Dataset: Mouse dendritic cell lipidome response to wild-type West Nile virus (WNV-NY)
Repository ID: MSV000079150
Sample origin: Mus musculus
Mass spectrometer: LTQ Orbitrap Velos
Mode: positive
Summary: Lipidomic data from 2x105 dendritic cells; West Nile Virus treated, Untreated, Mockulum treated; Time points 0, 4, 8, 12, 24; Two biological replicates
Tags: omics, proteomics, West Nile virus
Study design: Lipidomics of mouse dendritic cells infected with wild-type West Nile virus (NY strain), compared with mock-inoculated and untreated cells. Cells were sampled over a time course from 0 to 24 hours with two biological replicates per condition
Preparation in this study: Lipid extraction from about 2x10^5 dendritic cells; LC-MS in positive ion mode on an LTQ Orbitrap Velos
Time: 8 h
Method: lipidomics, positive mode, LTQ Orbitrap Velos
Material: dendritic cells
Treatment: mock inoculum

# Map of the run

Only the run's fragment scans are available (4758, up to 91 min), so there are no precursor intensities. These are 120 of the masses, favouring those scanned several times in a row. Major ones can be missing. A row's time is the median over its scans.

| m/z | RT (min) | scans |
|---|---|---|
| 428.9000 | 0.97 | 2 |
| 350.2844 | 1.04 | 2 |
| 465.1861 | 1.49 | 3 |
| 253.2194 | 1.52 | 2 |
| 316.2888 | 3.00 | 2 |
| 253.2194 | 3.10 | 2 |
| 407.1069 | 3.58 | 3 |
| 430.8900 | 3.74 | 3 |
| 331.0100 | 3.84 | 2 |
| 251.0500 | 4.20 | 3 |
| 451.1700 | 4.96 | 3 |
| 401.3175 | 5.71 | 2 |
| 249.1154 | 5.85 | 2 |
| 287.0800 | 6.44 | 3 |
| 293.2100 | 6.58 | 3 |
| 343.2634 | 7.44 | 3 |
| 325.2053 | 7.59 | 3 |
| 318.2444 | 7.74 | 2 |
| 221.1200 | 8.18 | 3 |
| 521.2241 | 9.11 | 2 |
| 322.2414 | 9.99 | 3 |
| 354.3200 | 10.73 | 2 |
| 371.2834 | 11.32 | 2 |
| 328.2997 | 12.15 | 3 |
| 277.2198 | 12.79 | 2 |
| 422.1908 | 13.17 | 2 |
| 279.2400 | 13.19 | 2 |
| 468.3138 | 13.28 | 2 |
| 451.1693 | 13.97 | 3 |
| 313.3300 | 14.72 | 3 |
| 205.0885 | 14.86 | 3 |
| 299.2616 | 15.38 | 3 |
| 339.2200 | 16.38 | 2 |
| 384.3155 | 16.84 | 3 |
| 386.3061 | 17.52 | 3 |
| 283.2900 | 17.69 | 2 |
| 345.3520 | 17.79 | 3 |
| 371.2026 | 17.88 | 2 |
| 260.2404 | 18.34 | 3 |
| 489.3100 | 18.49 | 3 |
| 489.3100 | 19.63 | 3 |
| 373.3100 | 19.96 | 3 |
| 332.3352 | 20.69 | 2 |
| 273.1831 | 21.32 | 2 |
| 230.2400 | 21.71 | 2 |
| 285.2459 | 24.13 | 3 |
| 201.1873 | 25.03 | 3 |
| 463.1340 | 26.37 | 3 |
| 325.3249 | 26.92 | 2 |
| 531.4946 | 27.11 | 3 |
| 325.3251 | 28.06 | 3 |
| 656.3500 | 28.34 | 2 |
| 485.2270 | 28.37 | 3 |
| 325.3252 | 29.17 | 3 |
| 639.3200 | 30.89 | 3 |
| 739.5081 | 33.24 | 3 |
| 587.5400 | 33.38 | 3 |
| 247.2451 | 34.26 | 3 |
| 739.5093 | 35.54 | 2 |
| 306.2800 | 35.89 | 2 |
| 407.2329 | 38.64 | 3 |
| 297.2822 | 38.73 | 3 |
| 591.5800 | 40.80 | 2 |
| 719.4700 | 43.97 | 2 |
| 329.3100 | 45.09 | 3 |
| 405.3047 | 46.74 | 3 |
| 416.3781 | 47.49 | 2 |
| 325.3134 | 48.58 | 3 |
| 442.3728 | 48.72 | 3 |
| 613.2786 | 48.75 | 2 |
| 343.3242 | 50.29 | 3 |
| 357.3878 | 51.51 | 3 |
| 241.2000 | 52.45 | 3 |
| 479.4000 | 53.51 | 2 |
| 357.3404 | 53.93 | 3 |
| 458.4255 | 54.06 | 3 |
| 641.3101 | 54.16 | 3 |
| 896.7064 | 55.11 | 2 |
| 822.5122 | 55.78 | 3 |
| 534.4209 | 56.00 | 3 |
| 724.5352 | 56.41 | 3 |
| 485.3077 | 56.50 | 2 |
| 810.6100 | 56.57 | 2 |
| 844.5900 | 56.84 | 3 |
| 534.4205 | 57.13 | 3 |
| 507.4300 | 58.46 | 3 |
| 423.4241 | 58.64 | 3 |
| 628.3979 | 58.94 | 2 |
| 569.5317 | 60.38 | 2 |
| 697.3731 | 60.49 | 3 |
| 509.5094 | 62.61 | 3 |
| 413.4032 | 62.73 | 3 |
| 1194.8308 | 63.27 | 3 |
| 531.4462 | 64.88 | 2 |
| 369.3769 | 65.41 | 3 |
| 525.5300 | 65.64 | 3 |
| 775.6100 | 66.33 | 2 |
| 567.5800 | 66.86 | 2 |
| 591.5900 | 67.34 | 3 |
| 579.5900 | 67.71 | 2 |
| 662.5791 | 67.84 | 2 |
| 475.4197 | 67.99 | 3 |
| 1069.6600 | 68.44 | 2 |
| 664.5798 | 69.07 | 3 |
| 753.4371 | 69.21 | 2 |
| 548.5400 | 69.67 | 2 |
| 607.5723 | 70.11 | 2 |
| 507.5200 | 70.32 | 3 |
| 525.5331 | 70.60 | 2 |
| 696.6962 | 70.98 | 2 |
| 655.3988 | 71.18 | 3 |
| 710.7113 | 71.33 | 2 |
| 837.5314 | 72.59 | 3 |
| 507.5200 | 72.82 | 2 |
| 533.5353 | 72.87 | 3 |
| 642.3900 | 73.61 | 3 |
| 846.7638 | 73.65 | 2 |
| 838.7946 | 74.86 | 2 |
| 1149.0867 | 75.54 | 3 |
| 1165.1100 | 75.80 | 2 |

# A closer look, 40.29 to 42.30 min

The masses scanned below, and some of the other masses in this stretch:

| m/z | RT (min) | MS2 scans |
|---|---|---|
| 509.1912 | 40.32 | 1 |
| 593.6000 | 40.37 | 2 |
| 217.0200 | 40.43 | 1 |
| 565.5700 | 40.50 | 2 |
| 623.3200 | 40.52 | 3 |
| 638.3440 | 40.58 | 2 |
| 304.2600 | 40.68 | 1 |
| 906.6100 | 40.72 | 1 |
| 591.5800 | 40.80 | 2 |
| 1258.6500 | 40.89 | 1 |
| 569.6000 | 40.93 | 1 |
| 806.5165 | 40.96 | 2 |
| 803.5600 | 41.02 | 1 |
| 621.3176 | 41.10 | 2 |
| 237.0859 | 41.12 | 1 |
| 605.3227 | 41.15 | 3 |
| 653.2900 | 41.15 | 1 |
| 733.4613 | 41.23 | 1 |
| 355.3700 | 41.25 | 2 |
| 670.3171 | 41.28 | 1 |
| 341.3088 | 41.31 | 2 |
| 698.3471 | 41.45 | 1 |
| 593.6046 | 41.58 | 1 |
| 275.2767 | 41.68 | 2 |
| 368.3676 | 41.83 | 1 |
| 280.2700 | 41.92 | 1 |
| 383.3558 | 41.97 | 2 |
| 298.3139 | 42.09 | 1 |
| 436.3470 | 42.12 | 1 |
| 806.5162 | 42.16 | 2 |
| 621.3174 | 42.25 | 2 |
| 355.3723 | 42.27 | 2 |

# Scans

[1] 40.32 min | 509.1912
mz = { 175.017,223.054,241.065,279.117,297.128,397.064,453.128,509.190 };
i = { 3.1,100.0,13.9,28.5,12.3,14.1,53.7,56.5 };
Likely metal adduct ion. (p = 0.66)

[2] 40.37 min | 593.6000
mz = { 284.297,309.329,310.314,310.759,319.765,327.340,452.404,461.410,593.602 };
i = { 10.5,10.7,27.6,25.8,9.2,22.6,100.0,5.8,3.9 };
Tentative composition C38H77N2O2+. Some main peaks are unassigned, so the spectrum may be mixed.

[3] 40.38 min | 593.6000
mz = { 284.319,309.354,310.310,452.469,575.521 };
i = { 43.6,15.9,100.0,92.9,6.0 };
Tentative composition C38H77N2O2+.

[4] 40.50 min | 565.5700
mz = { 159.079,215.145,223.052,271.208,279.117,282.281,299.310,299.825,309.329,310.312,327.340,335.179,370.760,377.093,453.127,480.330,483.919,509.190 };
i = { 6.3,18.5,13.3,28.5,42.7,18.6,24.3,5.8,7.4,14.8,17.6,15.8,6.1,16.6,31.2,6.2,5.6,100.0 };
Tentative composition C36H73N2O2+.

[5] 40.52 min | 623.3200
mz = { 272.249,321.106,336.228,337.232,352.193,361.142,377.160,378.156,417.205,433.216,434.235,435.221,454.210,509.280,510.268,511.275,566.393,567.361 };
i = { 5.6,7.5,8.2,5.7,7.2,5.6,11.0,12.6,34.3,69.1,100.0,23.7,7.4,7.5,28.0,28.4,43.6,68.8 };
Tentative composition C33H51O7P2+. The selected precursor is its M+2 isotope peak.

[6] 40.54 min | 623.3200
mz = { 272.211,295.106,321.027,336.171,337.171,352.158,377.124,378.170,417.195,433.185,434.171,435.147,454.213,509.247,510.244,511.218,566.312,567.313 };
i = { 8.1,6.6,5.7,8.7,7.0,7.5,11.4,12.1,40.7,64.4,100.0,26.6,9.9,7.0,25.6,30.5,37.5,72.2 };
Tentative composition C33H51O7P2+. The selected precursor is its M+2 isotope peak.

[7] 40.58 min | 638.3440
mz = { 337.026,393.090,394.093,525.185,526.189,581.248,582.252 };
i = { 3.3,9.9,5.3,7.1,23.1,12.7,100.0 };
Tentative composition C33H54NO7P2+. This ion alone may not settle the call. Some main peaks are unassigned, so the spectrum may be mixed.

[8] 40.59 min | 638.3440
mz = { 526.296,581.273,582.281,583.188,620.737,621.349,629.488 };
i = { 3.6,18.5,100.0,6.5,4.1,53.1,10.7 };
Tentative composition C33H54NO7P2+. This ion alone may not settle the call. (p = 0.71).
Fragment ions: 582.281: C29H46NO7P2+ (loss of C4H8)

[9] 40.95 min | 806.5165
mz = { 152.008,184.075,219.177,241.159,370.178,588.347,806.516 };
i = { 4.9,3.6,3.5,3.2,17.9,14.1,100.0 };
Tentatively CC(C)Cc1cc(Cn2c(=O)n(Cc3cc(CC(C)C)c(O)c(C(C)(C)C)c3)c(=O)n(Cc3cc(CC(C)C)c(O)c(C(C)(C)C)c3)c2=O)cc(C(C)(C)C)c1O or a related isomer (C48H69N3O6, [M+Na]+). (p = 0.51). Class: Benzene and substituted derivatives.
Fragment ions: 152.008: C3H3N3NaO3+; 806.516: precursor

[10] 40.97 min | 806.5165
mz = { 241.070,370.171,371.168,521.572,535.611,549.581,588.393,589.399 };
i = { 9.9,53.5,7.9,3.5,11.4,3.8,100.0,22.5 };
C48H69N3NaO6+; most likely C48H69N3O6 as [M+Na]+. No structure assigned. (p = 0.75). Class: Benzene and substituted derivatives. A better scan would help confirm this.
Fragment ions: 241.070: C9H14NaO6+; 370.171: C21H24NO5+

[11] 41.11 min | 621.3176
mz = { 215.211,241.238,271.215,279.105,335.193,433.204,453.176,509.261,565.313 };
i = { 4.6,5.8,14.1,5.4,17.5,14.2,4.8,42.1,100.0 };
The ion is C33H51O7P2+. A better scan would help confirm this. Some main peaks are unassigned, so the spectrum may be mixed.

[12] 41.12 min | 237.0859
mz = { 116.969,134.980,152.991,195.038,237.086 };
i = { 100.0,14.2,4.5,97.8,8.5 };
Reads as calcium adduct ion (CaC8H21O3S+). (p = 0.93)

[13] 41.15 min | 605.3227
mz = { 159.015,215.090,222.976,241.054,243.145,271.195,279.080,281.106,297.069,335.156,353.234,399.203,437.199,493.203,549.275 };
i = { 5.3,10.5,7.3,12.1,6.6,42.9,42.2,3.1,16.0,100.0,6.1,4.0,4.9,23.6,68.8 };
The ion is C33H51O6P2+. A better scan would help confirm this.

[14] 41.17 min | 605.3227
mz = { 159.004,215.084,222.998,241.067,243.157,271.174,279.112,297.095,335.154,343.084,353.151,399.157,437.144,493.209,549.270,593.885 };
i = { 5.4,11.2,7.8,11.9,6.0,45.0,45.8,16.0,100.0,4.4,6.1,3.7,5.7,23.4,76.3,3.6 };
The ion is C33H51O6P2+. A better scan would help confirm this.

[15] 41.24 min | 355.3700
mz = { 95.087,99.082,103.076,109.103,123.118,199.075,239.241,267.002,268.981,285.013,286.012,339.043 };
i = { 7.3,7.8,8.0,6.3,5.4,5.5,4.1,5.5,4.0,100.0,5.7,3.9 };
Likely siloxane background ion. (p = 0.95)

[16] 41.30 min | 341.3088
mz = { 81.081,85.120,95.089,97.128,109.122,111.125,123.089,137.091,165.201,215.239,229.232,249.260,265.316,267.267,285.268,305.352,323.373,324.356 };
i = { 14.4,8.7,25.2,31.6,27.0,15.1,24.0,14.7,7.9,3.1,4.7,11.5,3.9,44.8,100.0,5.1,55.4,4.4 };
The ion is C21H41O3+. A better scan would help confirm this. Some main peaks are unassigned, so the spectrum may be mixed.

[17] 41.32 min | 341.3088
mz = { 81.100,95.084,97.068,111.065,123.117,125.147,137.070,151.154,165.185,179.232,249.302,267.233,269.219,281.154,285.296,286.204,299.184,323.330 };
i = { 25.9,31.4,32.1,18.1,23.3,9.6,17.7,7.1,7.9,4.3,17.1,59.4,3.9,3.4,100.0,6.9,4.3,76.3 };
The ion is C21H41O3+. A better scan would help confirm this. Some main peaks are unassigned, so the spectrum may be mixed.

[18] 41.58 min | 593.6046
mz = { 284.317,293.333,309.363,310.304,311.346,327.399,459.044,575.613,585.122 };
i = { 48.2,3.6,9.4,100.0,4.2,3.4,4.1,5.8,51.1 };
Tentative composition C38H77N2O2+. A better scan would help confirm this. Some main peaks are unassigned, so the spectrum may be mixed.

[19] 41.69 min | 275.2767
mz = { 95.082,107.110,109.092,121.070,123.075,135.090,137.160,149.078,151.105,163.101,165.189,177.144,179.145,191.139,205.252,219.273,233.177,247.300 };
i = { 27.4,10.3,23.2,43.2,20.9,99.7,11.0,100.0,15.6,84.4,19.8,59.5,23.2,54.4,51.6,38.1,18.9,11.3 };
The ion is C20H35+. A better scan would help confirm this. Some main peaks are unassigned, so the spectrum may be mixed.

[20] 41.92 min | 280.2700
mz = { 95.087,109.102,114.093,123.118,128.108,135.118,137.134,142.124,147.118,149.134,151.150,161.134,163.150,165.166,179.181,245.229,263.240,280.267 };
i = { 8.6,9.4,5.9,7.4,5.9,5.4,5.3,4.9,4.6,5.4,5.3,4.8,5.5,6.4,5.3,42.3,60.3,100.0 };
Not annotated.

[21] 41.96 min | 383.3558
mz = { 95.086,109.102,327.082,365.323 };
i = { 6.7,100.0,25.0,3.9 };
Tentative composition C24H47O3+. A better scan would help confirm this. (p = 0.88).
Fragment ions: 95.086: C7H11+; 109.102: C8H13+
Structure candidates for C24H46O3 [M+H]+, most likely first: CCCCCCCCCCCCCCCC(=O)OC(C)C1CCC(O)CC1 (in silico) 0.04; 4-(oxolan-2-yl)butan-2-yl hexadecanoate, CCCCCCCCCCCCCCCC(=O)OC(C)CCC1CCCO1 0.04; 2-octyl-2-(2-octyloxolan-2-yl)oxyoxolane, CCCCCCCCC1(OC2(CCCCCCCC)CCCO2)CCCO1 0.04; something else 0.88

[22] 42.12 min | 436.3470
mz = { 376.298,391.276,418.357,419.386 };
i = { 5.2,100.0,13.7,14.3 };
Tentative formulas, best first: C26H46NO4+ 0.23.

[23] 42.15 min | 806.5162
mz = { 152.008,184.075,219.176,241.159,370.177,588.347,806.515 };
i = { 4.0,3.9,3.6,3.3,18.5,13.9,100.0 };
Tentatively CC(C)Cc1cc(Cn2c(=O)n(Cc3cc(CC(C)C)c(O)c(C(C)(C)C)c3)c(=O)n(Cc3cc(CC(C)C)c(O)c(C(C)(C)C)c3)c2=O)cc(C(C)(C)C)c1O or a related isomer (C48H69N3O6, [M+Na]+). (p = 0.51). Class: Benzene and substituted derivatives.
Fragment ions: 152.008: C3H3N3NaO3+; 806.515: precursor

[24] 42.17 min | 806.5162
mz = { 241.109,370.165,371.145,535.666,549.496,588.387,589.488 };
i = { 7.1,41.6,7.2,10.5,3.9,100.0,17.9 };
C48H69N3NaO6+; most likely C48H69N3O6 as [M+Na]+. No structure assigned. A better scan would help confirm this. (p = 0.75)

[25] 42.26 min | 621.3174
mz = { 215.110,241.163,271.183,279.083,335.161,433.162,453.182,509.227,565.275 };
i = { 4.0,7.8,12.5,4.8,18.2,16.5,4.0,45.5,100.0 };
The ion is C33H51O7P2+. A better scan would help confirm this.

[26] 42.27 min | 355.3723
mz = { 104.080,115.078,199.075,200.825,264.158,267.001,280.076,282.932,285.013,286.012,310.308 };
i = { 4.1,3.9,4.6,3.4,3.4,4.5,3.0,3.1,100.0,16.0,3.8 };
Likely siloxane background ion. (p = 0.95)

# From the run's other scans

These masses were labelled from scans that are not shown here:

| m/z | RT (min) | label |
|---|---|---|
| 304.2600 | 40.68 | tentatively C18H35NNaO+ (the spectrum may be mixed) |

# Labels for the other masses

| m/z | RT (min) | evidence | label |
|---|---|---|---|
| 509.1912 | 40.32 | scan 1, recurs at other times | probably a metal adduct ion (perhaps background, or a peak's tail) |
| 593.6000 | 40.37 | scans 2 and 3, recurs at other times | tentatively C38H77N2O2+ (the spectrum may be mixed) (perhaps background, or a peak's tail) |
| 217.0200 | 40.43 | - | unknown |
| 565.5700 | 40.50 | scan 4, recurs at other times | tentatively C36H73N2O2+ (perhaps background, or a peak's tail) |
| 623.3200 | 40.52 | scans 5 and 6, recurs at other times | perhaps an isotope peak of C33H51O7P2+ (perhaps background, or a peak's tail) |
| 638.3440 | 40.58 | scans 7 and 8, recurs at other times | tentatively C33H54NO7P2+ (the spectrum may be mixed) (perhaps background, or a peak's tail) |
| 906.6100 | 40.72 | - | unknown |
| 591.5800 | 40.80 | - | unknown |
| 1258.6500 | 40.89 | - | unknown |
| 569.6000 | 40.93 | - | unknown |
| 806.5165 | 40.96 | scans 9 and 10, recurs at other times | tentatively CC(C)Cc1cc(Cn2c(=O)n(Cc3cc(CC(C)C)c(O)c(C(C)(C)C)c3)c(=O)n(Cc3cc(CC(C)C)c(O)c(C(C)(C)C)c3)c2=O)cc(C(C)(C)C)c1O or an isomer, C48H69N3O6 [M+Na]+, usually a lab contaminant (perhaps background, or a peak's tail) |
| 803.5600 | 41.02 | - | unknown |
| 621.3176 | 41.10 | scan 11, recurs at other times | probably C33H51O7P2+ (the spectrum may be mixed) (perhaps background, or a peak's tail) |
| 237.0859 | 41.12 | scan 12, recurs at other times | probably a calcium adduct ion (perhaps background, or a peak's tail) |
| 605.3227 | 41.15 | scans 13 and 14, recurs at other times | probably C33H51O6P2+ (perhaps background, or a peak's tail) |
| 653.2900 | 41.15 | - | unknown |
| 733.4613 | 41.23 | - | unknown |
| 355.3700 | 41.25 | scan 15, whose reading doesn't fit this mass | unknown |
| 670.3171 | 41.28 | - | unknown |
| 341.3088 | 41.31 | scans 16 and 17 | probably C21H41O3+ (the spectrum may be mixed) |
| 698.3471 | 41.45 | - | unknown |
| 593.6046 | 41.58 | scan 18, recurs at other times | tentatively C38H77N2O2+ (the spectrum may be mixed) (perhaps background, or a peak's tail) |
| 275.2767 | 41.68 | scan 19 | probably C20H35+ (the spectrum may be mixed) |
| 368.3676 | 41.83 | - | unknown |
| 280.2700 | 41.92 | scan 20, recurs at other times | unknown (perhaps background, or a peak's tail) |
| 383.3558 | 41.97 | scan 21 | tentatively C24H47O3+ |
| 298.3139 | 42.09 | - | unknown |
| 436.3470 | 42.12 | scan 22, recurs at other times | unknown (perhaps background, or a peak's tail) |
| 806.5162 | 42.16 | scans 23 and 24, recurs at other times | tentatively CC(C)Cc1cc(Cn2c(=O)n(Cc3cc(CC(C)C)c(O)c(C(C)(C)C)c3)c(=O)n(Cc3cc(CC(C)C)c(O)c(C(C)(C)C)c3)c2=O)cc(C(C)(C)C)c1O or an isomer, C48H69N3O6 [M+Na]+, usually a lab contaminant (perhaps background, or a peak's tail) |
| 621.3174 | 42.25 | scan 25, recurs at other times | probably C33H51O7P2+ (perhaps background, or a peak's tail) |
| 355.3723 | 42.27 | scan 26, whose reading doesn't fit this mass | unknown |